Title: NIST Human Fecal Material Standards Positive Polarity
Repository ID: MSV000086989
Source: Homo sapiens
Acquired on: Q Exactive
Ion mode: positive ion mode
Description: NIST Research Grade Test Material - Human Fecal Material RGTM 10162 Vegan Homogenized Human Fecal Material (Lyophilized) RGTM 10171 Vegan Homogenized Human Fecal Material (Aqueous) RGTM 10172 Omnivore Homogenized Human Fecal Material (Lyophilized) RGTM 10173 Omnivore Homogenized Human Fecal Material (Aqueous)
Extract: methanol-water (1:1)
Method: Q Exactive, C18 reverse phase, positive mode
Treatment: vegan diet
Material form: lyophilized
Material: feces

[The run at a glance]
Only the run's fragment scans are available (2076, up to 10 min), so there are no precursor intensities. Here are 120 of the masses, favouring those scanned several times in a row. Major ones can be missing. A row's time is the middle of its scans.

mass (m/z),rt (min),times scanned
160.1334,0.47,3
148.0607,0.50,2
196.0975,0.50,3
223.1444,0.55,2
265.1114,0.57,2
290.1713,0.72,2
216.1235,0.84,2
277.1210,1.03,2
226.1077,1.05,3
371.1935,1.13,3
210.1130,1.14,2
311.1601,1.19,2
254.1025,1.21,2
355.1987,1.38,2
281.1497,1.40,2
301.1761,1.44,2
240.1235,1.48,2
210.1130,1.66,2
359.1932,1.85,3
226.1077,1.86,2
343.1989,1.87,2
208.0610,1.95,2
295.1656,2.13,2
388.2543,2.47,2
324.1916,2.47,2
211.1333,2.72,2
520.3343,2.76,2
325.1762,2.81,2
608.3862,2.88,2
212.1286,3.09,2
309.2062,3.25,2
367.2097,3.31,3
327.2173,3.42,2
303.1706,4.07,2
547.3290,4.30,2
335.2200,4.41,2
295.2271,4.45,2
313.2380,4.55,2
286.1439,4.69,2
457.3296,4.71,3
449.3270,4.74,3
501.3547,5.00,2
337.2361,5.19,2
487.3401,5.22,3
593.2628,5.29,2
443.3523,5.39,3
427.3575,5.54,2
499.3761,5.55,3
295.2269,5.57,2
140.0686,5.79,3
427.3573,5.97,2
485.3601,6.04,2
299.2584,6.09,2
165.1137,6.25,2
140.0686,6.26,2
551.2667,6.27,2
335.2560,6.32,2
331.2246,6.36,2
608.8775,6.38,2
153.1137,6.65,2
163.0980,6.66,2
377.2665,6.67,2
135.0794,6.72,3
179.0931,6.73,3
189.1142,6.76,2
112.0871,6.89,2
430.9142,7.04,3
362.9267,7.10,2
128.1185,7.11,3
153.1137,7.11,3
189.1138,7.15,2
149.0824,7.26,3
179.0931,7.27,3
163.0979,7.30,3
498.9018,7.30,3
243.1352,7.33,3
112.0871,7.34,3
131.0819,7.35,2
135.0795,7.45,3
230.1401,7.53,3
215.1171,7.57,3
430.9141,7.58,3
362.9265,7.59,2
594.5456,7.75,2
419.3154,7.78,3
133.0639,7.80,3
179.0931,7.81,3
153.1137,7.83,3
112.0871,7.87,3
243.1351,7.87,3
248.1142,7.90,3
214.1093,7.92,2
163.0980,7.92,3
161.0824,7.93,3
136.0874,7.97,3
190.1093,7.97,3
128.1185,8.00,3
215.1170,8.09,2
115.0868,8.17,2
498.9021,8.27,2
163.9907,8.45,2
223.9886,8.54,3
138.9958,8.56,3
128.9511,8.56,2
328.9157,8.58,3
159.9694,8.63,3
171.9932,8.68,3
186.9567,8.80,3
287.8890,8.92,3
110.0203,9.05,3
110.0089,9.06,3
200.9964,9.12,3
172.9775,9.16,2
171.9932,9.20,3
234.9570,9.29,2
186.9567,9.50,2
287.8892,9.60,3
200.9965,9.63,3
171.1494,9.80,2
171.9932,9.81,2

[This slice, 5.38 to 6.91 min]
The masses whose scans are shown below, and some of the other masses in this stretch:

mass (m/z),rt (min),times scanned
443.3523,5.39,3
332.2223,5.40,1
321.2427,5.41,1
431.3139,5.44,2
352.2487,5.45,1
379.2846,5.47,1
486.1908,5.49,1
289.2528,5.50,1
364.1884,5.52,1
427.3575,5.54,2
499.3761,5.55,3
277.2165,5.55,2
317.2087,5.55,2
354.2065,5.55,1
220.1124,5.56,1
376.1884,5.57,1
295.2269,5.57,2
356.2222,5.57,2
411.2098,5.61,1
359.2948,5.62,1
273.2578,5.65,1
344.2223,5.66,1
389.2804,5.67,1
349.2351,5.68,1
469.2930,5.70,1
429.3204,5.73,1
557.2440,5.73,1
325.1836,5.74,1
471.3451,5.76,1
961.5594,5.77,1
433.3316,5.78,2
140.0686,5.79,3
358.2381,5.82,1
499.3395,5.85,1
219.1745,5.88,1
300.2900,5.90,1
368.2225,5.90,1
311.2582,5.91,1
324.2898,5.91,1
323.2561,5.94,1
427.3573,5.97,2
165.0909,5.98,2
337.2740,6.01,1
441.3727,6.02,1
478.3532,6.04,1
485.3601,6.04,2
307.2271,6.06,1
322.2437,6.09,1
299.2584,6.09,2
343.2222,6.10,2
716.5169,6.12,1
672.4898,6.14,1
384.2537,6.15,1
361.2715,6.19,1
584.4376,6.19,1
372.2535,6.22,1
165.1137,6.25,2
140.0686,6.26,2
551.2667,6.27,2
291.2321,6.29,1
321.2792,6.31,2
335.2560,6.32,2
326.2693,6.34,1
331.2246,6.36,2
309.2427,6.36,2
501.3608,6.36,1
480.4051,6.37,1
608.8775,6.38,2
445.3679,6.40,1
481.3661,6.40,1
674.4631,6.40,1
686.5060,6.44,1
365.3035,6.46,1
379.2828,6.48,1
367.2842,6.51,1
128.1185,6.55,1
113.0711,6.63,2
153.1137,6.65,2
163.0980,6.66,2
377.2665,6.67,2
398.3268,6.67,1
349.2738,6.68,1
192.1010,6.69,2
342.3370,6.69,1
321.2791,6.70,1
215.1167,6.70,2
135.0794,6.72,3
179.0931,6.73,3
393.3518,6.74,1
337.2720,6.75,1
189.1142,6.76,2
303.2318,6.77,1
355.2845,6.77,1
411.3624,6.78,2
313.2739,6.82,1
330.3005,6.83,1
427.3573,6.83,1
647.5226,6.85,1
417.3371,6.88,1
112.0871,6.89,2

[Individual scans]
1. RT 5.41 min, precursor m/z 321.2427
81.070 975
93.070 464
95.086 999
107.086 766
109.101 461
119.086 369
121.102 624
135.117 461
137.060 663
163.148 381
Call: Likely formula C20H32O3 ([M+H]+, ion C20H33O3+). (p = 0.81).
Annotated peaks: 81.070: C6H9+ | 93.070: C7H9+ | 95.086: C7H11+ | 107.086: C8H11+ | 109.101: C8H13+ | 119.086: C9H11+ | 121.102: C9H13+ | 135.117: C10H15+ | 137.060: C8H9O2+ | 163.148: C12H19+

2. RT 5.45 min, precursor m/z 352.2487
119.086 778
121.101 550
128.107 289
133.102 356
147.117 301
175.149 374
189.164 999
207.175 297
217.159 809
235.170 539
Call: Ion formula C20H34NO4+; adduct and structure open. (p = 1.00). Class: Prenol lipids.
Annotated peaks: 119.086: C9H11+ | 121.101: C9H13+ | 133.102: C10H13+ | 147.117: C11H15+ | 175.149: C13H19+ | 189.164: C14H21+ | 207.175: C14H23O+ | 217.159: C15H21O+ | 235.170: C15H23O2+

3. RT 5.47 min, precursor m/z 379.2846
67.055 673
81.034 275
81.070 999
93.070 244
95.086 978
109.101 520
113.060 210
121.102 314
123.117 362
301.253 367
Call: Ion formula C23H39O4+; adduct and structure open. (p = 0.99).
Annotated peaks: 67.055: C5H7+ | 81.034: C5H5O+ | 81.070: C6H9+ | 93.070: C7H9+ | 95.086: C7H11+ | 109.101: C8H13+ | 113.060: C6H9O2+ | 121.102: C9H13+ | 123.117: C9H15+ | 301.253: C21H33O+ (loss of C2H6O3)

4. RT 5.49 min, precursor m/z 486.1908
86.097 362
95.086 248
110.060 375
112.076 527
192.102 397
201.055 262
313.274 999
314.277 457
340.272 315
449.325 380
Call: Low-mass fragments fit 112.076 C6H10NO+, 110.060 C6H8NO+, 95.086 C7H11+, 86.097 C5H12N+. Possible markers: 86.097 (leucine or isoleucine immonium).

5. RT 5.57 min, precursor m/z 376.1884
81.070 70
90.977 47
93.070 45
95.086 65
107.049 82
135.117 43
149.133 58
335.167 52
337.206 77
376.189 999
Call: Likely formula C22H27NO3 ([M+Na]+, ion C22H27NNaO3+). (p = 0.91). Class: Benzodioxoles. Another ion of the same compound would help confirm this.
Annotated peaks: 81.070: C6H9+ | 93.070: C7H9+ | 95.086: C7H11+ | 107.049: C7H7O+ | 135.117: C10H15+ | 149.133: C11H17+ | 376.189: C22H27NNaO3+ precursor

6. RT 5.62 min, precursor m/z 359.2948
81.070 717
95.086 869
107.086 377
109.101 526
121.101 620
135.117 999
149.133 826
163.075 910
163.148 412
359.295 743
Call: Level 2: Lithocholic acid | C24H40O3 | [M+H-H2O]+ | CC(CCC(=O)O)C1CCC2C3CCC4CC(O)CCC4(C)C3CCC12C. Belongs to Lipids and lipid-like molecules > Steroids and steroid derivatives.
Annotated peaks: 81.070: C6H9+ | 95.086: C7H11+ | 107.086: C8H11+ | 109.101: C8H13+ | 121.101: C9H13+ | 135.117: C10H15+ | 149.133: C11H17+ | 163.148: C12H19+ | 359.295: C24H39O2+ precursor

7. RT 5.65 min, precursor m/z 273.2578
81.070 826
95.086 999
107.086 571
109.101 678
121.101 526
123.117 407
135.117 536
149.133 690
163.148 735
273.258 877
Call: Ion formula C20H33+; adduct and structure open. (p = 1.00).
Annotated peaks: 81.070: C6H9+ | 95.086: C7H11+ | 107.086: C8H11+ | 109.101: C8H13+ | 121.101: C9H13+ | 123.117: C9H15+ | 135.117: C10H15+ | 149.133: C11H17+ | 163.148: C12H19+ | 273.258: C20H33+ precursor

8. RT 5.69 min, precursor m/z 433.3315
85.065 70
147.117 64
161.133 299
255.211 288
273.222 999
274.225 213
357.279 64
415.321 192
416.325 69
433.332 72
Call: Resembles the [M+H]+ spectrum of Tigogenin (CC1CCC2(OC1)OC1CC3C4CCC5CC(O)CCC5(C)C4CCC3(C)C1C2C, m/z 417.3363); the precursor differs by +O. So [M+H]+ of C27H44O4. The scaffold is a hypothesis.
Annotated peaks: 85.065: C5H9O+ | 147.117: C11H15+ | 161.133: C12H17+ | 255.211: C19H27+ | 273.222: C19H29O+ | 433.332: C27H45O4+ precursor

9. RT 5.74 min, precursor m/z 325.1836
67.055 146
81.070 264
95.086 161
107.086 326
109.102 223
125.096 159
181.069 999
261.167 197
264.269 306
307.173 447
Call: Ion formula C18H29O3S+; adduct and structure open. (p = 0.98). Class: Organooxygen compounds.
Annotated peaks: 67.055: C5H7+ | 81.070: C6H9+ | 95.086: C7H11+ | 107.086: C8H11+ | 109.102: C8H13+ | 125.096: C8H13O+ | 181.069: C10H13OS+ | 261.167: C17H25S+ (loss of CH2O2 + H2O) | 307.173: C18H27O2S+ (loss of H2O)

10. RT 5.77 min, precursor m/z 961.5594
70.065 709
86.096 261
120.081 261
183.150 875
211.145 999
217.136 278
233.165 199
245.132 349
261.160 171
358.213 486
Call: Likely formula C51H76N8O8S ([M+H]+, ion C51H77N8O8S+). (p = 0.91). Class: Carboxylic acids and derivatives.
Annotated peaks: 70.065: C4H8N+ | 86.096: C5H12N+ | 120.081: C8H10N+ | 183.150: C10H19N2O+ | 233.165: C14H21N2O+

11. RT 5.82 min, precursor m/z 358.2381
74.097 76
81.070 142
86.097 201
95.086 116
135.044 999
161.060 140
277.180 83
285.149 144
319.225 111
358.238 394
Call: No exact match. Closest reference: guineensine, CC(C)CNC(=O)C=CC=CCCCCCCC=Cc1ccc2c(c1)OCO2 ([M+H]+ 384.2533), shifted by -26.0157 (-C2H2). That gives C22H31NO3 ([M+H]+). The formula is firmer than the structure.
Annotated peaks: 74.097: C4H12N+ | 81.070: C6H9+ | 86.097: C5H12N+ | 95.086: C7H11+ | 135.044: C8H7O2+ | 161.060: C10H9O2+ | 285.149: C18H21O3+ (loss of C4H11N) | 358.238: C22H32NO3+ precursor

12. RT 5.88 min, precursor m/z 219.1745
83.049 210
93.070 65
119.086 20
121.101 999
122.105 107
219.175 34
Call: Ion formula C15H23O+; adduct and structure open. (p = 1.00). Class: Prenol lipids.
Annotated peaks: 83.049: C5H7O+ | 93.070: C7H9+ | 121.101: C9H13+ (loss of C6H10O) | 219.175: C15H23O+ precursor

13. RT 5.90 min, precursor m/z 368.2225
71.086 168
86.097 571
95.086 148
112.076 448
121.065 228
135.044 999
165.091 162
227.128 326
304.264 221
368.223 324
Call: Ion formula C23H30NO3+; adduct and structure open. (p = 0.99). Class: Benzodioxoles.
Annotated peaks: 71.086: C5H11+ | 86.097: C5H12N+ | 95.086: C7H11+ | 112.076: C6H10NO+ | 121.065: C8H9O+ | 135.044: C8H7O2+ | 165.091: C10H13O2+ | 368.223: C23H30NO3+ precursor

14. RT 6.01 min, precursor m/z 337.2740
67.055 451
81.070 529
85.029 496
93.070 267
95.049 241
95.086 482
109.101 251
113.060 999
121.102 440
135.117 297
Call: Ion formula C21H37O3+; adduct and structure open. (p = 0.99).
Annotated peaks: 67.055: C5H7+ | 81.070: C6H9+ | 85.029: C4H5O2+ | 93.070: C7H9+ | 95.049: C6H7O+ | 95.086: C7H11+ | 109.101: C8H13+ | 113.060: C6H9O2+ | 121.102: C9H13+ | 135.117: C10H15+

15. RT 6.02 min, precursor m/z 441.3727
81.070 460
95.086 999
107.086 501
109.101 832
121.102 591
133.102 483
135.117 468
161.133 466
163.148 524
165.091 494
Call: Ion formula C30H49O2+; adduct and structure open. (p = 1.00). Class: Prenol lipids.
Annotated peaks: 81.070: C6H9+ | 95.086: C7H11+ | 107.086: C8H11+ | 109.101: C8H13+ | 121.102: C9H13+ | 133.102: C10H13+ | 135.117: C10H15+ | 161.133: C12H17+ | 163.148: C12H19+ | 165.091: C10H13O2+

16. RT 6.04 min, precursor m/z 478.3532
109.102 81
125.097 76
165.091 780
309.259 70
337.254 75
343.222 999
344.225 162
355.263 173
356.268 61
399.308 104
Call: Low-mass fragments fit 165.091 C10H13O2+, 125.097 C8H13O+, 109.102 C8H13+.

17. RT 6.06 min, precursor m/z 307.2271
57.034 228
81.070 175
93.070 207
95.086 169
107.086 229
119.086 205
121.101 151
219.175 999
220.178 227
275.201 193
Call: Ion formula C19H31O3+; adduct and structure open. (p = 1.00).
Annotated peaks: 57.034: C3H5O+ | 81.070: C6H9+ | 93.070: C7H9+ | 95.086: C7H11+ | 107.086: C8H11+ | 119.086: C9H11+ | 121.101: C9H13+ | 219.175: C15H23O+ (loss of C4H8O2) | 275.201: C18H27O2+ (loss of CH4O)

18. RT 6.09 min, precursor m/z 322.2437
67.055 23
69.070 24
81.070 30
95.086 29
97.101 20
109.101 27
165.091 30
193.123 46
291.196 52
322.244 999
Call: Low-mass fragments fit 109.101 C8H13+, 97.101 C7H13+, 95.086 C7H11+, 81.070 C6H9+, 69.070 C5H9+, 67.055 C5H7+.

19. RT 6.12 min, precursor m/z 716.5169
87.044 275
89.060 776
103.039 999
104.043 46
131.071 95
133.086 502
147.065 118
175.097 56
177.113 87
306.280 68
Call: Tentatively CCCCCCCCCCCCCOCCOCCOCCOCCOCCOCCOCCOCCOCCOCCOCC(=O)O or a related isomer (C35H70O13, [M+NH4]+). (p = 0.57). Class: Carboxylic acids and derivatives.
Annotated peaks: 87.044: C4H7O2+ | 89.060: C4H9O2+ | 103.039: C4H7O3+ | 131.071: C6H11O3+ | 133.086: C6H13O3+ | 147.065: C6H11O4+ | 175.097: C8H15O4+ | 177.113: C8H17O4+ | 306.280: C20H36NO+

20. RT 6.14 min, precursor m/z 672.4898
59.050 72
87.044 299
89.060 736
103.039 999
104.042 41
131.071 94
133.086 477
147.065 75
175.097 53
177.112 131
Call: Likely formula C33H66O12 ([M+NH4]+, ion C33H70NO12+). (p = 0.99). Class: Carboxylic acids and derivatives.
Annotated peaks: 59.050: C3H7O+ | 87.044: C4H7O2+ | 89.060: C4H9O2+ | 103.039: C4H7O3+ | 131.071: C6H11O3+ | 133.086: C6H13O3+ | 147.065: C6H11O4+ | 175.097: C8H15O4+ | 177.112: C8H17O4+

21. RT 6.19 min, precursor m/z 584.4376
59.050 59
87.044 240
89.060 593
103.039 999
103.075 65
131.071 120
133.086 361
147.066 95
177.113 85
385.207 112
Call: Likely formula C29H58O10 ([M+NH4]+, ion C29H62NO10+). (p = 0.97). Class: Carboxylic acids and derivatives.
Chance of each structure for C29H58O10 [M+NH4]+: CCCCCCCCCCCCCOCCOCCOCCOCCOCCOCCOCCOCC(=O)O, p=0.24 | not listed, p=0.76
Annotated peaks: 59.050: C3H7O+ | 87.044: C4H7O2+ | 89.060: C4H9O2+ | 103.039: C4H7O3+ | 103.075: C5H11O2+ | 131.071: C6H11O3+ | 133.086: C6H13O3+ | 147.066: C6H11O4+ | 177.113: C8H17O4+ | 385.207: C16H33O10+

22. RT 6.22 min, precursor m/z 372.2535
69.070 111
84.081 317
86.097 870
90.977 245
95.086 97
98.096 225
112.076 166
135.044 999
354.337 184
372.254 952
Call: Likely formula C23H33NO3 ([M+H]+, ion C23H34NO3+). (p = 0.99). Class: Benzodioxoles.
Chance of each structure for C23H33NO3 [M+H]+: 11-(1,3-benzodioxol-5-yl)-1-piperidin-1-ylundec-10-en-1-one, O=C(CCCCCCCCC=Cc1ccc2c(c1)OCO2)N1CCCCC1 (in silico), p=0.18 | not listed, p=0.82
Annotated peaks: 69.070: C5H9+ | 84.081: C5H10N+ | 86.097: C5H12N+ | 95.086: C7H11+ | 98.096: C6H12N+ | 112.076: C6H10NO+ | 135.044: C8H7O2+ | 372.254: C23H34NO3+ precursor

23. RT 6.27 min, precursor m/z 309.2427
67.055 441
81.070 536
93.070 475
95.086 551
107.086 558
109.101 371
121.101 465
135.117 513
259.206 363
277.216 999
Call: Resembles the [M+H-H2O]+ spectrum of FA 18:1;O methyl ester (m/z 295.2632); the precursor differs by +O -H2. Ion formula C19H33O3+. Most simply CH2 oxidized to a carbonyl, position undetermined. The formula is firmer than the structure.
Annotated peaks: 67.055: C5H7+ | 81.070: C6H9+ | 93.070: C7H9+ | 95.086: C7H11+ | 107.086: C8H11+ | 109.101: C8H13+ | 121.101: C9H13+ | 135.117: C10H15+ | 259.206: C18H27O+ | 277.216: C18H29O2+ (loss of CH4O)

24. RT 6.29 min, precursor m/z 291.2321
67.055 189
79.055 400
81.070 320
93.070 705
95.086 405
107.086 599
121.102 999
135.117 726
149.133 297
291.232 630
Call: Ion formula C19H31O2+; adduct and structure open. (p = 1.00). Class: Fatty Acyls.
Annotated peaks: 67.055: C5H7+ | 79.055: C6H7+ | 81.070: C6H9+ | 93.070: C7H9+ | 95.086: C7H11+ | 107.086: C8H11+ | 121.102: C9H13+ | 135.117: C10H15+ | 149.133: C11H17+ | 291.232: C19H31O2+ precursor

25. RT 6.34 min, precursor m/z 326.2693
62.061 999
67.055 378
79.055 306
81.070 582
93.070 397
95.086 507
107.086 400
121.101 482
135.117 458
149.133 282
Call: Level 3: related to NAE 18:2, with +O -CH2 (+1.9793 Da). That gives C19H35NO3 ([M+H]+). The scaffold is a hypothesis.
Annotated peaks: 62.061: C2H8NO+ | 67.055: C5H7+ | 79.055: C6H7+ | 81.070: C6H9+ | 93.070: C7H9+ | 95.086: C7H11+ | 107.086: C8H11+ | 121.101: C9H13+ | 135.117: C10H15+ | 149.133: C11H17+

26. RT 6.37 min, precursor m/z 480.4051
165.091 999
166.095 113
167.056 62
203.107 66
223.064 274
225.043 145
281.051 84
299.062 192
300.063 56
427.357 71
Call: Likely formula C29H50O4 ([M+NH4]+, ion C29H54NO4+). (p = 0.99). Class: Prenol lipids.
Annotated peaks: 165.091: C10H13O2+ | 203.107: C13H15O2+ | 427.357: C29H47O2+ (loss of 2 H2O + NH3)

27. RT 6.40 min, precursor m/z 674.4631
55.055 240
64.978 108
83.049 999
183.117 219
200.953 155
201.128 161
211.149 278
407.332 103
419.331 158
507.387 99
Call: Likely formula C39H60O8 ([M+NH4]+, ion C39H64NO8+). (p = 0.97).
Chance of each structure for C39H60O8 [M+NH4]+: CC=CC(=O)OCC12C(O)CC3(C)C(=CCC4C5(C)CCC(O)C(C)(COC(=O)C(C)=CC)C5CCC43C)C1CC(C)(C)C(O)C2O, p=0.06 | CC=C(C)C(=O)OC1C(O)C(C)(C)CC2C3=CCC4C5(C)CCC(O)C(C)(C)C5CCC4(C)C3(C)CC(OC(C)=O)C21COC(C)=O, p=0.05 | CC=C(C)C(=O)OC1C(OC(C)=O)C2(CO)C(OC(C)=O)CC3(C)C(=CCC4C5(C)CCC(O)C(C)(C)C5CCC43C)C2CC1(C)C (in silico), p=0.05 | CC=C(C)C(=O)OC1C(OC(=O)C(C)=CC)C2(CO)C(CC1(C)C)C1=CCC3C4(C)CCC(O)C(C)C4CCC3(C)C1(C)C(O)C2O, p=0.03 | not listed, p=0.81
Annotated peaks: 55.055: C4H7+ | 83.049: C5H7O+ | 183.117: C14H15+ | 201.128: C14H17O+ | 211.149: C16H19+ | 407.332: C29H43O+ | 419.331: C30H43O+

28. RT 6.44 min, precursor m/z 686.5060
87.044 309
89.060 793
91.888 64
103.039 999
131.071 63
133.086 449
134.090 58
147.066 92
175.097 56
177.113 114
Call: Likely formula C34H68O12 ([M+NH4]+, ion C34H72NO12+). (p = 0.98). Class: Carboxylic acids and derivatives.
Chance of each structure for C34H68O12 [M+NH4]+: CCCCCCCCCCCCCCOCCOCCOCCOCCOCCOCCOCCOCCOCCOCC(=O)O, p=0.11 | CCCCCCCCCCOCCOCCOCCOCCOCCOCCOCCOCCOCCOCC(=O)OC(C)(C)C, p=0.07 | CCCCCCCCCCCCCCOC(=O)COCCOCCOCCOCCOCCOCCOCCOCCOCCO (in silico), p=0.05 | not listed, p=0.77
Annotated peaks: 87.044: C4H7O2+ | 89.060: C4H9O2+ | 103.039: C4H7O3+ | 131.071: C6H11O3+ | 133.086: C6H13O3+ | 147.066: C6H11O4+ | 175.097: C8H15O4+ | 177.113: C8H17O4+

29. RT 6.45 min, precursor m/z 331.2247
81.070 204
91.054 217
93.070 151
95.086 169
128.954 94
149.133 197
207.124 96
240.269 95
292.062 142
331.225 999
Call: Ion formula C19H32NaO3+; adduct and structure open. Another ion of the same compound would help confirm this. (p = 0.95).
Annotated peaks: 81.070: C6H9+ | 91.054: C7H7+ | 93.070: C7H9+ | 95.086: C7H11+ | 149.133: C11H17+ | 331.225: C19H32NaO3+ precursor

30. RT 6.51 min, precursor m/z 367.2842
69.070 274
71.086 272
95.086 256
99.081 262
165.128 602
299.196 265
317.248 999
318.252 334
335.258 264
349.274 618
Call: Ion formula C22H39O4+; adduct and structure open. (p = 0.99).
Annotated peaks: 69.070: C5H9+ | 71.086: C5H11+ | 95.086: C7H11+ | 99.081: C6H11O+ | 165.128: C11H17O+ | 317.248: C21H33O2+ | 335.258: C21H35O3+ (loss of CH4O) | 349.274: C22H37O3+ (loss of H2O)

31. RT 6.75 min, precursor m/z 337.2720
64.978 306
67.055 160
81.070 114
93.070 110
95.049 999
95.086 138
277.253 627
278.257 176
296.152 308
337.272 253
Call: Likely formula C19H38O3 ([M+Na]+, ion C19H38NaO3+). (p = 0.89). Class: Fatty Acyls. Another ion of the same compound would help confirm this.
Annotated peaks: 67.055: C5H7+ | 81.070: C6H9+ | 93.070: C7H9+ | 95.049: C6H7O+ | 95.086: C7H11+ | 277.253: C19H33O+ | 337.272: C19H38NaO3+ precursor

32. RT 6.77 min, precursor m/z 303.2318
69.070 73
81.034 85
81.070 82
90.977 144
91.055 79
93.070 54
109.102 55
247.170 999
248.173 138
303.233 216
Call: Ion formula C20H31O2+; adduct and structure open. (p = 1.00).
Annotated peaks: 69.070: C5H9+ | 81.034: C5H5O+ | 81.070: C6H9+ | 91.055: C7H7+ | 93.070: C7H9+ | 109.102: C8H13+ | 247.170: C16H23O2+ (loss of C4H8) | 303.233: C20H31O2+ precursor

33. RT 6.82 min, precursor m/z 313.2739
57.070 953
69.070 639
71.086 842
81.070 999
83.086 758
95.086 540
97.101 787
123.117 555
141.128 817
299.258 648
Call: Ion formula C19H37O3+; adduct and structure open. (p = 1.00). Class: Fatty Acyls.
Annotated peaks: 57.070: C4H9+ | 69.070: C5H9+ | 71.086: C5H11+ | 81.070: C6H9+ | 83.086: C6H11+ | 95.086: C7H11+ | 97.101: C7H13+ | 123.117: C9H15+ | 141.128: C9H17O+ | 299.258: C18H35O3+ (loss of CH2)

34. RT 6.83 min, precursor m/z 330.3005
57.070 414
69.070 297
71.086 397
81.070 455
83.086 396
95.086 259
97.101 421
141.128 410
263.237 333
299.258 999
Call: Ion formula C19H40NO3+; adduct and structure open. (p = 1.00).
Annotated peaks: 57.070: C4H9+ | 69.070: C5H9+ | 71.086: C5H11+ | 81.070: C6H9+ | 83.086: C6H11+ | 95.086: C7H11+ | 97.101: C7H13+ | 141.128: C9H17O+ | 263.237: C18H31O+ | 299.258: C18H35O3+ (loss of CH5N)

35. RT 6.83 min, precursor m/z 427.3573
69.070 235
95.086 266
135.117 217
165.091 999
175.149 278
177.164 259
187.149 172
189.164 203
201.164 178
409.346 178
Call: Ion formula C29H47O2+; adduct and structure open. (p = 1.00).
Chance of each structure for C29H46O2 [M+H]+: CC(C)=CCCC(C)=CCCC(C)CCCC1(C)CCc2c(C)c(O)c(C)c(C)c2O1, p=0.35 | C=CC(C(C)CCC=C(C)CCCC(C)C)C1(C)CCc2c(C)c(O)c(C)c(C)c2O1, p=0.05 | not listed, p=0.60
Annotated peaks: 69.070: C5H9+ | 95.086: C7H11+ | 135.117: C10H15+ | 165.091: C10H13O2+ | 175.149: C13H19+ | 177.164: C13H21+ | 187.149: C14H19+ | 189.164: C14H21+ | 201.164: C15H21+

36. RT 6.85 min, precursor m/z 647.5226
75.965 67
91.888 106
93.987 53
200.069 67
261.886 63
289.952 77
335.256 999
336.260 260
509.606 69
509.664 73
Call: Ion formula probably C38H72NaO6+. Another ion of the same compound would help confirm this. (p = 0.66).
Annotated peaks: 335.256: C19H36NaO3+

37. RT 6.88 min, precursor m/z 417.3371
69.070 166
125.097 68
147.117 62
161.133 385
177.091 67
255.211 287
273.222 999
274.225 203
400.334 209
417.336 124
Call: C27H44O3, [M+H]+: Tigogenin or an isomer (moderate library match). CC1CCC2(OC1)OC1CC3C4CCC5CC(O)CCC5(C)C4CCC3(C)C1C2C. (Lipids and lipid-like molecules > Prenol lipids).
Annotated peaks: 69.070: C5H9+ | 125.097: C8H13O+ | 147.117: C11H15+ | 161.133: C12H17+ | 255.211: C19H27+ | 273.222: C19H29O+ | 417.336: C27H45O3+ precursor

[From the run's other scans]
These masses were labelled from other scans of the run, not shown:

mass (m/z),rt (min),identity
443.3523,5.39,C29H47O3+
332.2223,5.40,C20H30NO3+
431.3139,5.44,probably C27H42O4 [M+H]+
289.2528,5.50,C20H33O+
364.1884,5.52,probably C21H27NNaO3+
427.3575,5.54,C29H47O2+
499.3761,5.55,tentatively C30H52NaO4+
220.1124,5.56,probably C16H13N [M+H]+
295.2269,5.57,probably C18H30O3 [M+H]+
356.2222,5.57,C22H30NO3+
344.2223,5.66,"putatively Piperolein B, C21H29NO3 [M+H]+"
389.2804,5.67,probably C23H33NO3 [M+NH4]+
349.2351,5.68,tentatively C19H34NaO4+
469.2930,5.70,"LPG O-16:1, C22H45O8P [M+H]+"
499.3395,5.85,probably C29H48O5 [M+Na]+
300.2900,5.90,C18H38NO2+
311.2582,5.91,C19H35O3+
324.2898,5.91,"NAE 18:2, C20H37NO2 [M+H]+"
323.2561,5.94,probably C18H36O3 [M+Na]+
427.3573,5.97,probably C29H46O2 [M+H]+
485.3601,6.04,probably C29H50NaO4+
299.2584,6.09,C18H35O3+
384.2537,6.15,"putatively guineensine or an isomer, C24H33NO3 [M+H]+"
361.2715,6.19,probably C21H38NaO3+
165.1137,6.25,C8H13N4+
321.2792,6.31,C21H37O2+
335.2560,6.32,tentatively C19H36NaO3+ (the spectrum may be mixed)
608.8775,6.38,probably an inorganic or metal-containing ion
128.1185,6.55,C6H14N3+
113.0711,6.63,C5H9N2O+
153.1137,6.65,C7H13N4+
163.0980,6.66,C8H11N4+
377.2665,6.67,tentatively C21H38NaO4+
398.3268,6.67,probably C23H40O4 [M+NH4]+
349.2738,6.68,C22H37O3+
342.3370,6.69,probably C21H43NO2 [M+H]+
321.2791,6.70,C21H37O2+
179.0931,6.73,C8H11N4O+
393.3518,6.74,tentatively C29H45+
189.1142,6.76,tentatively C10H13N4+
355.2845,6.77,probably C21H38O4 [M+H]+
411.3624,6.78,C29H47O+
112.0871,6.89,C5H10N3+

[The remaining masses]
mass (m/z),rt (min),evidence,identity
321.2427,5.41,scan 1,probably C20H32O3 [M+H]+
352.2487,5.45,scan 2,C20H34NO4+
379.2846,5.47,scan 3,C23H39O4+
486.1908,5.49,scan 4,not assigned
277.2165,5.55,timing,probably [M+H-H2O]+ of the molecule that gives 295.2269 (C18H30O3)
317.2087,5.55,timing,probably [M+Na]+ of the molecule that gives 295.2269 (C18H30O3)
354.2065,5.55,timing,probably [M+H]+ of the molecule that gives 376.1884 (C22H27NO3)
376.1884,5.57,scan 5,probably C22H27NO3 [M+Na]+
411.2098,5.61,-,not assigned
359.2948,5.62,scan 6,"putatively Lithocholic acid, C24H40O3 [M+H-H2O]+"
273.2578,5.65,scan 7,C20H33+
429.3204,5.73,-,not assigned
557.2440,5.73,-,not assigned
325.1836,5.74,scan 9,C18H29O3S+
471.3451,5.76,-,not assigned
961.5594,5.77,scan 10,probably C51H76N8O8S [M+H]+
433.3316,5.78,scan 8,probably C27H44O4 [M+H]+
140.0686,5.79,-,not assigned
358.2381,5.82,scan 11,probably C22H31NO3 [M+H]+
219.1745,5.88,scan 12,C15H23O+
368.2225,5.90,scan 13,C23H30NO3+
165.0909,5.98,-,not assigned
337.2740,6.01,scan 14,C21H37O3+
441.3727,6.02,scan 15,C30H49O2+
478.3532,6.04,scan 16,not assigned
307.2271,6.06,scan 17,C19H31O3+
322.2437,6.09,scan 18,not assigned
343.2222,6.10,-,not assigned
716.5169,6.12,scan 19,"tentatively CCCCCCCCCCCCCOCCOCCOCCOCCOCCOCCOCCOCCOCCOCCOCC(=O)O or an isomer, C35H70O13 [M+NH4]+, usually a lab contaminant"
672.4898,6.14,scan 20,probably C33H66O12 [M+NH4]+
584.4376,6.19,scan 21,probably C29H58O10 [M+NH4]+
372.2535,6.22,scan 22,probably C23H33NO3 [M+H]+
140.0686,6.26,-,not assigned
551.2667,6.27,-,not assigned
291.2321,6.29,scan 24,C19H31O2+
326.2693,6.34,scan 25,probably C19H35NO3 [M+H]+
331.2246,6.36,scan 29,probably C19H32NaO3+
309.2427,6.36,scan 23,C19H33O3+
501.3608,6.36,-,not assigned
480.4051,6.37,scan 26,probably C29H50O4 [M+NH4]+
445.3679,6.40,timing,probably [M+H-H2O]+ of the molecule that gives 480.4051 (C29H50O4)
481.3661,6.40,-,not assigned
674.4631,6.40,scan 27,probably C39H60O8 [M+NH4]+
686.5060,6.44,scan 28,probably C34H68O12 [M+NH4]+
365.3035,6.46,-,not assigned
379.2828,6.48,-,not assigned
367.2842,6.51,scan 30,C22H39O4+
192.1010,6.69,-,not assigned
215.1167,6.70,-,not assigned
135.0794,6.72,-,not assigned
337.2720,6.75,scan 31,probably C19H38O3 [M+Na]+
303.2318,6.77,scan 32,C20H31O2+
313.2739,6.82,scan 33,C19H37O3+
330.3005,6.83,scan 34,C19H40NO3+
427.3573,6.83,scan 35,C29H47O2+
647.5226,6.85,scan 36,tentatively C38H72NaO6+
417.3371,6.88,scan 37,"tentatively Tigogenin or an isomer, C27H44O3 [M+H]+"

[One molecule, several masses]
- At 5.57 min, 2 masses probably come from one molecule, C22H27NO3: 376.1884 [M+Na]+ and 354.2065 [M+H]+.
- At 5.57 min, 3 masses probably come from one molecule, C18H30O3: 295.2269 [M+H]+, 317.2087 [M+Na]+ and 277.2165 [M+H-H2O]+.
- At 6.37 min, 2 masses probably come from one molecule, C29H50O4: 480.4051 [M+NH4]+ and 445.3679 [M+H-H2O]+.